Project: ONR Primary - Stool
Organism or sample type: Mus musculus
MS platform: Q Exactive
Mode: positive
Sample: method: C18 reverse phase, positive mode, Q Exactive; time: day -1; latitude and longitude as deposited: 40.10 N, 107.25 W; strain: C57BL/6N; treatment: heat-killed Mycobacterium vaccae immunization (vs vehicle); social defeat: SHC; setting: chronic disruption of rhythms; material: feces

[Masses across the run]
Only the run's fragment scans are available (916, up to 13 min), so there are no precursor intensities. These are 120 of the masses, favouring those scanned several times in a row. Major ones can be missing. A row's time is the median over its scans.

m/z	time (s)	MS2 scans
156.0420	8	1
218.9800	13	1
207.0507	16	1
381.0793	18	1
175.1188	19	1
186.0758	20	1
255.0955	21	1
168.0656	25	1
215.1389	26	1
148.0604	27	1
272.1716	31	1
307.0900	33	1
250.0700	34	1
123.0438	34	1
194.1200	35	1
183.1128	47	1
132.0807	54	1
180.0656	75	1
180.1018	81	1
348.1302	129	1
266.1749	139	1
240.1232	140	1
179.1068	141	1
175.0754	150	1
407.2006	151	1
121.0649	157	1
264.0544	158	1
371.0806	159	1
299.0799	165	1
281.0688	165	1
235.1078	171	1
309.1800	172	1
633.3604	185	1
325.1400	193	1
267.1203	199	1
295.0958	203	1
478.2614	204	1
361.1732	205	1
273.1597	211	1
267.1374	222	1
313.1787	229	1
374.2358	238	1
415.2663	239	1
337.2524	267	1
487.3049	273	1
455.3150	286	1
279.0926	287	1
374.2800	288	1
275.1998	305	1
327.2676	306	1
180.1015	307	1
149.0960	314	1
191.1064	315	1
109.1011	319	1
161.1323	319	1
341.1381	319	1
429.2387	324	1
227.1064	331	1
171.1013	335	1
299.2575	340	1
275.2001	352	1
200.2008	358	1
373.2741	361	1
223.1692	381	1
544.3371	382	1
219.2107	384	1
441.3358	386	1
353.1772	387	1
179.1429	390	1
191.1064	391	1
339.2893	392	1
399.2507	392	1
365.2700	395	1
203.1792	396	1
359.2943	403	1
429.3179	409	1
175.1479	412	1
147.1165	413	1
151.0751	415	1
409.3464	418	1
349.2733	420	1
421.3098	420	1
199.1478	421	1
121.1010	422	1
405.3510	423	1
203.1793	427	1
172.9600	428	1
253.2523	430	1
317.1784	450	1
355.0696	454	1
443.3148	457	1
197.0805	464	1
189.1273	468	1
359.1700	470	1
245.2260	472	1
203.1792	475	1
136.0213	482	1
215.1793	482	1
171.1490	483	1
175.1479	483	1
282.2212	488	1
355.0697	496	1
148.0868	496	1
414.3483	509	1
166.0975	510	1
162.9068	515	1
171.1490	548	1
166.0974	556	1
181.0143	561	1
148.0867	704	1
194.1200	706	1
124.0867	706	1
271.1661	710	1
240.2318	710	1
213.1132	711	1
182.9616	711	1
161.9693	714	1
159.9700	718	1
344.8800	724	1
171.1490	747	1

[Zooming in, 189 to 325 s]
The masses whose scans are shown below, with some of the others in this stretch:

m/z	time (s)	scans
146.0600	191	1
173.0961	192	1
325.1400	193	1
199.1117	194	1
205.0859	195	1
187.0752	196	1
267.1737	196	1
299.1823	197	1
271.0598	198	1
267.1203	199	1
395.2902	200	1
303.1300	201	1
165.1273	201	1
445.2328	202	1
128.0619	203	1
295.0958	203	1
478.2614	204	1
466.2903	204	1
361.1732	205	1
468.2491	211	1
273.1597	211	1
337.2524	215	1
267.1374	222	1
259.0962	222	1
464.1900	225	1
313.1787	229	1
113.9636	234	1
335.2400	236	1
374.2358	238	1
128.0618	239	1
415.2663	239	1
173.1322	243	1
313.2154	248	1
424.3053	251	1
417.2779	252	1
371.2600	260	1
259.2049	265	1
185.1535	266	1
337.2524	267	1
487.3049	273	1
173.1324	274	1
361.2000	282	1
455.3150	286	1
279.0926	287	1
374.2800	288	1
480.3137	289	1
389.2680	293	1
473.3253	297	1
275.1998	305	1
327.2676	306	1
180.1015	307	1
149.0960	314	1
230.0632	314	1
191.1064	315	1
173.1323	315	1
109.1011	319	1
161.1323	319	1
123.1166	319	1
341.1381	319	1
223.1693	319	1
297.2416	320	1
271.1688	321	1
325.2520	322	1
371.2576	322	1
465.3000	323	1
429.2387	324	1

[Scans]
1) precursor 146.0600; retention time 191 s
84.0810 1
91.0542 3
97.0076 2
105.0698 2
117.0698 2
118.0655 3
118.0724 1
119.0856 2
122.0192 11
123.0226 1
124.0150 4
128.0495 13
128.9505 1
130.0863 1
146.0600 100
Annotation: Composition C9H8NO+; not identified further.

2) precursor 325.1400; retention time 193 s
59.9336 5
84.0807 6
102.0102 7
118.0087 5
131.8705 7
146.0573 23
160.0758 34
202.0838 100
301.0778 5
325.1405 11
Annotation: Formula candidates: C15H21N2O6+, score 0.09. Low-mass fragments fit 84.0807 C5H10N+.

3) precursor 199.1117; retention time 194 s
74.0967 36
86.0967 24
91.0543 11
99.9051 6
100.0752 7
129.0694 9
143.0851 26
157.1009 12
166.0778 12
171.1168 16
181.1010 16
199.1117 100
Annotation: Neutral losses: H2O to 181.1010, CO to 171.1168, C2H2O to 157.1009. Low-mass fragments fit 171.1168 C13H15+, 157.1009 C12H13+, 143.0851 C11H11+, 129.0694 C10H9+, 91.0543 C7H7+, 74.0967 C4H12N+.

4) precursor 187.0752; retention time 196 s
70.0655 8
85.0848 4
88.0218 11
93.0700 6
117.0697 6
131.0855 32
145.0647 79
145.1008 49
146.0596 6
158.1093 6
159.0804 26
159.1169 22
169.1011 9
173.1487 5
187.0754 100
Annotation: Ion formula probably C12H11O2+.
Assigned peaks: 117.0697: C9H9+; 131.0855: C10H11+; 145.0647: C10H9O+; 159.0804: C11H11O+; 187.0754: precursor

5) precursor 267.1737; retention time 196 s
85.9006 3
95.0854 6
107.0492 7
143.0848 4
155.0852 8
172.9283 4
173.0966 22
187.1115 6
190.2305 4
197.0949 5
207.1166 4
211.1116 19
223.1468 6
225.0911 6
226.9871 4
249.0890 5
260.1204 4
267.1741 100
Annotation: Tentatively Methyltrienolone, CC1(O)CCC2C3CCC4=CC(=O)CCC4=C3C=CC21C or a related isomer (C19H24O2, [M+H-H2O]+).
Assigned peaks: 95.0854: C7H11+; 107.0492: C7H7O+; 143.0848: C11H11+; 155.0852: C12H11+; 173.0966: C12H13O+; 187.1115: C13H15O+; 207.1166: C16H15+; 211.1116: C15H15O+; 267.1741: precursor
Structure candidates for C19H24O2 [M+H-H2O]+, most likely first: Methyltrienolone, CC1(O)CCC2C3CCC4=CC(=O)CCC4=C3C=CC21C 0.46; C=C1CCCC2(C)c3ccc(C(C)(C)O)cc3C(=O)CC12 (in silico) 0.07; none of these 0.47

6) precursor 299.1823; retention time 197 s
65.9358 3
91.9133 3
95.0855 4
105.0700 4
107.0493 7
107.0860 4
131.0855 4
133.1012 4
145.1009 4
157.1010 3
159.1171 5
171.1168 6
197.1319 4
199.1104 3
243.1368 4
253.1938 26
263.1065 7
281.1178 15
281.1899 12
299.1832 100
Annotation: Low-mass fragments fit 171.1168 C13H15+, 159.1171 C12H15+, 157.1010 C12H13+, 145.1009 C11H13+, 133.1012 C10H13+, 131.0855 C10H11+, 107.0860 C8H11+, 105.0700 C8H9+, 95.0855 C7H11+.

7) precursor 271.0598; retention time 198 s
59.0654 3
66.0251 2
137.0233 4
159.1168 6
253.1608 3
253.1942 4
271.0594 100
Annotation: Composition C15H11O5+; not identified further. This scan alone may not settle the call.

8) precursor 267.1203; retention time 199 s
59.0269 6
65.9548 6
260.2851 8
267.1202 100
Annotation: Ion formula probably C12H20NaO5+. Another ion of the same compound would help confirm this.

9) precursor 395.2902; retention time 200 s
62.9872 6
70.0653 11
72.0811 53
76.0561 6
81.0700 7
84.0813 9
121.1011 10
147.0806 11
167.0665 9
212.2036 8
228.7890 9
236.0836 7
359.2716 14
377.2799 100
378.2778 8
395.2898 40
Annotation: Ion C22H39N2O4+, likely [M+H]+ of C22H38N2O4; structure open.
Assigned peaks: 70.0653: C4H8N+; 72.0811: C4H10N+; 81.0700: C6H9+; 84.0813: C5H10N+; 121.1011: C9H13+; 147.0806: C10H11O+; 377.2799: C22H37N2O3+; 395.2898: precursor

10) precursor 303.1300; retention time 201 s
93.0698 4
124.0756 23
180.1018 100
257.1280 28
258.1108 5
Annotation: Formula candidates: C11H19N4O6+, score 0.27. Low-mass fragments fit 124.0756 C7H10NO+.

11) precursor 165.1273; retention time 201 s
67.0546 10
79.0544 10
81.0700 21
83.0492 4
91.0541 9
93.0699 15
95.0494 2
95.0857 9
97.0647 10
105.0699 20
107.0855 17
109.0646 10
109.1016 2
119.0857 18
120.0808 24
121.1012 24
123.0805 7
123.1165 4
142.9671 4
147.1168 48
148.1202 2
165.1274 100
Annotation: Neutral losses: H2O to 147.1168, C2H6O to 119.0857, C4H8 to 109.0646, C5H8 to 97.0647. Low-mass fragments fit 147.1168 C11H15+, 123.1165 C9H15+, 123.0805 C8H11O+, 121.1012 C9H13+, 120.0808 C8H10N+, 119.0857 C9H11+, 107.0855 C8H11+, 105.0699 C8H9+, 97.0647 C6H9O+, 95.0857 C7H11+, 93.0699 C7H9+, 91.0541 C7H7+, 83.0492 C5H7O+, 81.0700 C6H9+, 79.0544 C6H7+, 67.0546 C5H7+.

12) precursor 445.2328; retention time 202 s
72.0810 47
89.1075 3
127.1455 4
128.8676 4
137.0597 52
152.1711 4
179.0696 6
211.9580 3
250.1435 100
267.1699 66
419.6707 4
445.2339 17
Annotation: [M+H]+ of C24H32N2O6; best candidate, uncertain: JBIR-94, COc1cc(CCC(=O)NCCCCNC(=O)CCc2ccc(O)c(OC)c2)ccc1O.
Assigned peaks: 72.0810: C4H10N+; 137.0597: C8H9O2+; 179.0696: C10H11O3+; 250.1435: C14H20NO3+; 267.1699: C14H23N2O3+; 445.2339: precursor
Structure candidates for C24H32N2O6 [M+H]+, most likely first: JBIR-94, COc1cc(CCC(=O)NCCCCNC(=O)CCc2ccc(O)c(OC)c2)ccc1O 0.69; none of these 0.31

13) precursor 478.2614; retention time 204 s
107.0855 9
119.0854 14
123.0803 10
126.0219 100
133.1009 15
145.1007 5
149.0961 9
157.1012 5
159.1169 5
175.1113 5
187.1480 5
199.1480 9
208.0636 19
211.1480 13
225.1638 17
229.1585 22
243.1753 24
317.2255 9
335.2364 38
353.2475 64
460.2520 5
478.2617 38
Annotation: Ion C26H40NO5S+, likely [M+H-2H2O]+ of C26H43NO7S; structure open.
Assigned peaks: 107.0855: C8H11+; 119.0854: C9H11+; 123.0803: C8H11O+; 126.0219: C2H8NO3S+; 133.1009: C10H13+; 145.1007: C11H13+; 149.0961: C10H13O+; 157.1012: C12H13+; 159.1169: C12H15+; 175.1113: C12H15O+; 187.1480: C14H19+; 199.1480: C15H19+; 208.0636: C7H14NO4S+; 211.1480: C16H19+; 225.1638: C17H21+; 229.1585: C16H21O+; 243.1753: C17H23O+; 317.2255: C24H29+; 335.2364: C24H31O+; 353.2475: C24H33O2+; 460.2520: C26H38NO4S+; 478.2617: precursor
Structure candidates, most likely first: CC(CCC(=O)NCCS(=O)(=O)O)C1CCC2C3C=CC4CC(=O)CCC4(C)C3CC(O)C12C as [M+H-H2O]+ (in silico) 0.07; CC(CCC(=O)NCCS(=O)(=O)O)C1CCC2=C3CCC4CC(=O)CCC4(C)C3C=CC21C as [M+H]+ (in silico) 0.04; none of these 0.89

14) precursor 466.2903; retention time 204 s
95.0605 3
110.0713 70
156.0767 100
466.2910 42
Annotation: Ion formula probably C24H40N3O6+.
Assigned peaks: 110.0713: C5H8N3+; 156.0767: C6H10N3O2+; 466.2910: precursor

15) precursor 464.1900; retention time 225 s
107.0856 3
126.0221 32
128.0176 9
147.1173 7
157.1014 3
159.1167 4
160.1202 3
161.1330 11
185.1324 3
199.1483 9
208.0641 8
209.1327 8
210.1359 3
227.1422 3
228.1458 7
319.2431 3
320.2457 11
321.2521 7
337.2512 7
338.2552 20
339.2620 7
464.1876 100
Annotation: Low-mass fragments fit 161.1330 C12H17+, 159.1167 C12H15+, 157.1014 C12H13+, 147.1173 C11H15+, 107.0856 C8H11+.

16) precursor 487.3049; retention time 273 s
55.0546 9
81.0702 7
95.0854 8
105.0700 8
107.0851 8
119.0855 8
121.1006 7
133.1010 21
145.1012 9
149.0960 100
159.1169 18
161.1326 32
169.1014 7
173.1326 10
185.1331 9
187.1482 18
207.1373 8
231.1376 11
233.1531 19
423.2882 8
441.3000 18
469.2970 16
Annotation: Composition C29H43O6+; not identified further. This scan alone may not settle the call.
Assigned peaks: 55.0546: C4H7+; 81.0702: C6H9+; 95.0854: C7H11+; 105.0700: C8H9+; 107.0851: C8H11+; 119.0855: C9H11+; 121.1006: C9H13+; 133.1010: C10H13+; 145.1012: C11H13+; 149.0960: C10H13O+; 159.1169: C12H15+; 161.1326: C12H17+; 169.1014: C13H13+; 173.1326: C13H17+; 185.1331: C14H17+; 187.1482: C14H19+; 207.1373: C13H19O2+; 231.1376: C15H19O2+; 233.1531: C15H21O2+; 423.2882: C28H39O3+; 441.3000: C28H41O4+; 469.2970: C29H41O5+

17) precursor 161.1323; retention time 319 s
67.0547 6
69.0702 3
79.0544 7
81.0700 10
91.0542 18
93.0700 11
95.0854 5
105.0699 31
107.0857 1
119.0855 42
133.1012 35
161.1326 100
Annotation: Composition C12H17+; not identified further.
Assigned peaks: 67.0547: C5H7+; 69.0702: C5H9+; 79.0544: C6H7+; 81.0700: C6H9+; 91.0542: C7H7+; 93.0700: C7H9+; 95.0854: C7H11+; 105.0699: C8H9+; 119.0855: C9H11+; 133.1012: C10H13+; 161.1326: precursor

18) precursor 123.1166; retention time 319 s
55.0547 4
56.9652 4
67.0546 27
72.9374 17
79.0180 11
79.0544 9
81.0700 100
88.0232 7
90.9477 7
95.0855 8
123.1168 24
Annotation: Composition C9H15+; not identified further.
Assigned peaks: 67.0546: C5H7+; 79.0544: C6H7+; 81.0700: C6H9+; 95.0855: C7H11+; 123.1168: precursor

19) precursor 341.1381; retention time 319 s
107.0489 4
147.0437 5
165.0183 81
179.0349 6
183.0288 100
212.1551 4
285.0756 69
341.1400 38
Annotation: Tentative: 8-Prenylnaringenin (C20H20O5, [M+H]+), CC(C)=CCc1c(O)cc(O)c2c1OC(c1ccc(O)cc1)CC2=O, or a close isomer.
Assigned peaks: 107.0489: C7H7O+; 147.0437: C9H7O2+; 165.0183: C8H5O4+; 179.0349: C9H7O4+; 183.0288: C8H7O5+; 285.0756: C16H13O5+; 341.1400: precursor

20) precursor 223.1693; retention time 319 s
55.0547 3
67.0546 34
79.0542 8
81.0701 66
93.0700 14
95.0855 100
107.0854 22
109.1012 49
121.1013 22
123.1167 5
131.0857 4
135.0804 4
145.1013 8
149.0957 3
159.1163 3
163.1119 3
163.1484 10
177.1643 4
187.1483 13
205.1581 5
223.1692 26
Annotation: Composition C14H23O2+; not identified further.
Assigned peaks: 67.0546: C5H7+; 79.0542: C6H7+; 81.0701: C6H9+; 93.0700: C7H9+; 95.0855: C7H11+; 107.0854: C8H11+; 109.1012: C8H13+; 121.1013: C9H13+; 123.1167: C9H15+; 135.0804: C9H11O+; 145.1013: C11H13+; 163.1484: C12H19+; 187.1483: C14H19+; 205.1581: C14H21O+; 223.1692: precursor

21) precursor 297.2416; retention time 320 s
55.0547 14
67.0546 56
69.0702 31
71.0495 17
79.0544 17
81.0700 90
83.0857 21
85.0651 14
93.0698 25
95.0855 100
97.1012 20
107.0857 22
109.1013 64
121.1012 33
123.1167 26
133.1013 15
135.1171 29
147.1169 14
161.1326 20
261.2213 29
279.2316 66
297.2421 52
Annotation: Composition C18H33O3+; not identified further.
Assigned peaks: 55.0547: C4H7+; 67.0546: C5H7+; 69.0702: C5H9+; 71.0495: C4H7O+; 79.0544: C6H7+; 81.0700: C6H9+; 83.0857: C6H11+; 85.0651: C5H9O+; 93.0698: C7H9+; 95.0855: C7H11+; 97.1012: C7H13+; 107.0857: C8H11+; 109.1013: C8H13+; 121.1012: C9H13+; 123.1167: C9H15+; 133.1013: C10H13+; 135.1171: C10H15+; 147.1169: C11H15+; 161.1326: C12H17+; 261.2213: C18H29O+; 279.2316: C18H31O2+; 297.2421: precursor

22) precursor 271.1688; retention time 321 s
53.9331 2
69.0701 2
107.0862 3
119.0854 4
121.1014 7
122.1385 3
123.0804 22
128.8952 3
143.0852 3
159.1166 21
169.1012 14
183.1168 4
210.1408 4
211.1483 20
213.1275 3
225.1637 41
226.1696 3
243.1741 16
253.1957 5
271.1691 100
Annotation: Composition C18H23O2+; not identified further.
Assigned peaks: 69.0701: C5H9+; 107.0862: C8H11+; 119.0854: C9H11+; 121.1014: C9H13+; 123.0804: C8H11O+; 143.0852: C11H11+; 159.1166: C12H15+; 169.1012: C13H13+; 183.1168: C14H15+; 210.1408: C16H18+•; 211.1483: C16H19+; 213.1275: C15H17O+; 225.1637: C17H21+; 243.1741: C17H23O+; 271.1691: precursor

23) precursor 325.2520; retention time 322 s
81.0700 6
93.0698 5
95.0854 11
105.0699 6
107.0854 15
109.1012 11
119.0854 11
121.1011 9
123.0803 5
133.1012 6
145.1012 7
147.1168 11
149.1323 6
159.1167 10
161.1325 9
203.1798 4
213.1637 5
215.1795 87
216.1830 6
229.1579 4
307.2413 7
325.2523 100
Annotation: Composition C23H33O+; not identified further.
Assigned peaks: 81.0700: C6H9+; 93.0698: C7H9+; 95.0854: C7H11+; 105.0699: C8H9+; 107.0854: C8H11+; 109.1012: C8H13+; 119.0854: C9H11+; 121.1011: C9H13+; 123.0803: C8H11O+; 133.1012: C10H13+; 145.1012: C11H13+; 147.1168: C11H15+; 149.1323: C11H17+; 159.1167: C12H15+; 161.1325: C12H17+; 203.1798: C15H23+; 213.1637: C16H21+; 215.1795: C16H23+; 229.1579: C16H21O+; 307.2413: C23H31+; 325.2523: precursor

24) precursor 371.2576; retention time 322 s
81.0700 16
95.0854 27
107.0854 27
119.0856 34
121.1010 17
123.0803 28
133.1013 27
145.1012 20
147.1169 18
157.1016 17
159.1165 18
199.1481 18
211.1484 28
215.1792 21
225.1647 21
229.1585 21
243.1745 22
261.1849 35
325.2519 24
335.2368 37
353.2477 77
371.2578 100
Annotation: Composition C24H35O3+; not identified further. Class: Steroids and steroid derivatives.
Assigned peaks: 81.0700: C6H9+; 95.0854: C7H11+; 107.0854: C8H11+; 119.0856: C9H11+; 121.1010: C9H13+; 123.0803: C8H11O+; 133.1013: C10H13+; 145.1012: C11H13+; 147.1169: C11H15+; 157.1016: C12H13+; 159.1165: C12H15+; 199.1481: C15H19+; 211.1484: C16H19+; 215.1792: C16H23+; 225.1647: C17H21+; 229.1585: C16H21O+; 243.1745: C17H23O+; 261.1849: C17H25O2+; 325.2519: C23H33O+; 335.2368: C24H31O+; 353.2477: C24H33O2+; 371.2578: precursor

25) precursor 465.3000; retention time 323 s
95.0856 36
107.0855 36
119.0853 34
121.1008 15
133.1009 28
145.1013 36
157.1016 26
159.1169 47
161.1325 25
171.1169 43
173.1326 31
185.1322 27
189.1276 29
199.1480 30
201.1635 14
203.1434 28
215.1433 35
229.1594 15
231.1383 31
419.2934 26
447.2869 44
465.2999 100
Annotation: Ion formula probably C30H41O4+.
Assigned peaks: 95.0856: C7H11+; 107.0855: C8H11+; 119.0853: C9H11+; 121.1008: C9H13+; 133.1009: C10H13+; 145.1013: C11H13+; 157.1016: C12H13+; 159.1169: C12H15+; 161.1325: C12H17+; 171.1169: C13H15+; 173.1326: C13H17+; 185.1322: C14H17+; 189.1276: C13H17O+; 199.1480: C15H19+; 201.1635: C15H21+; 203.1434: C14H19O+; 215.1433: C15H19O+; 229.1594: C16H21O+; 231.1383: C15H19O2+; 419.2934: C29H39O2+; 465.2999: precursor

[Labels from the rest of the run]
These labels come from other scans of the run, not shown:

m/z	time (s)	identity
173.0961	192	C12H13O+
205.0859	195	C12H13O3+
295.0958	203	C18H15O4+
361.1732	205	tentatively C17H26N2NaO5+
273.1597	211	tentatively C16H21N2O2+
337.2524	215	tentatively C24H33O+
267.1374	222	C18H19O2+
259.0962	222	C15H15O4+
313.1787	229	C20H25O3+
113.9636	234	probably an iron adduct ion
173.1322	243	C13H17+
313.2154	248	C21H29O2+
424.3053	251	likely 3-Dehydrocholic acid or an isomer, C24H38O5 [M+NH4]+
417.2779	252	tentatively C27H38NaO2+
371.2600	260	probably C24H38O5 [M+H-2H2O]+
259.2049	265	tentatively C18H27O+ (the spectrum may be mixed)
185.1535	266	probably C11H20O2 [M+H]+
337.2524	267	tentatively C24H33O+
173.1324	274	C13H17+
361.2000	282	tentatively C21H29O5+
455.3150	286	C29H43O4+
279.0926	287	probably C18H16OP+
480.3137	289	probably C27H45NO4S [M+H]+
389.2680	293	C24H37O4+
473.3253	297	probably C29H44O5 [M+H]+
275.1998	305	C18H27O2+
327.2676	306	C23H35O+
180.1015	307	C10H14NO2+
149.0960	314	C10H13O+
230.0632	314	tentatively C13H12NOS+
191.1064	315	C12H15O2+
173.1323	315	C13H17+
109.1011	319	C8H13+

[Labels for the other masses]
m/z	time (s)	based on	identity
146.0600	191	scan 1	probably C9H8NO+
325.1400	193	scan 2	no label
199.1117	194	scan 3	no label
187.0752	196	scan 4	tentatively C12H11O2+
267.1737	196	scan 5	tentatively Methyltrienolone or an isomer, C19H24O2 [M+H-H2O]+
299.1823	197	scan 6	no label
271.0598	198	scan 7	probably C15H11O5+
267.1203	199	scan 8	tentatively C12H20NaO5+
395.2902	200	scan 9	probably C22H38N2O4 [M+H]+
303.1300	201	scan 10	no label
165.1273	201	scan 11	no label
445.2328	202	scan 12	tentatively JBIR-94, C24H32N2O6 [M+H]+
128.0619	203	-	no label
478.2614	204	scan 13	probably C26H43NO7S [M+H-2H2O]+
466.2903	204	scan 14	tentatively C24H40N3O6+
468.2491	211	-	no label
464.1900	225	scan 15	no label
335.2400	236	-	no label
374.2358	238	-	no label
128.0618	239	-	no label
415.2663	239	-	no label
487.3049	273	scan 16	probably C29H43O6+
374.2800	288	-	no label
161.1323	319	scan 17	C12H17+
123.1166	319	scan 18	C9H15+
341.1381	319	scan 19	tentatively 8-Prenylnaringenin or an isomer, C20H20O5 [M+H]+
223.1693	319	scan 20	C14H23O2+
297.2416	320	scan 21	C18H33O3+
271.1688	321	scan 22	C18H23O2+
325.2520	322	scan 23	C23H33O+
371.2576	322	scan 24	C24H35O3+
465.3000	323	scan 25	tentatively C30H41O4+
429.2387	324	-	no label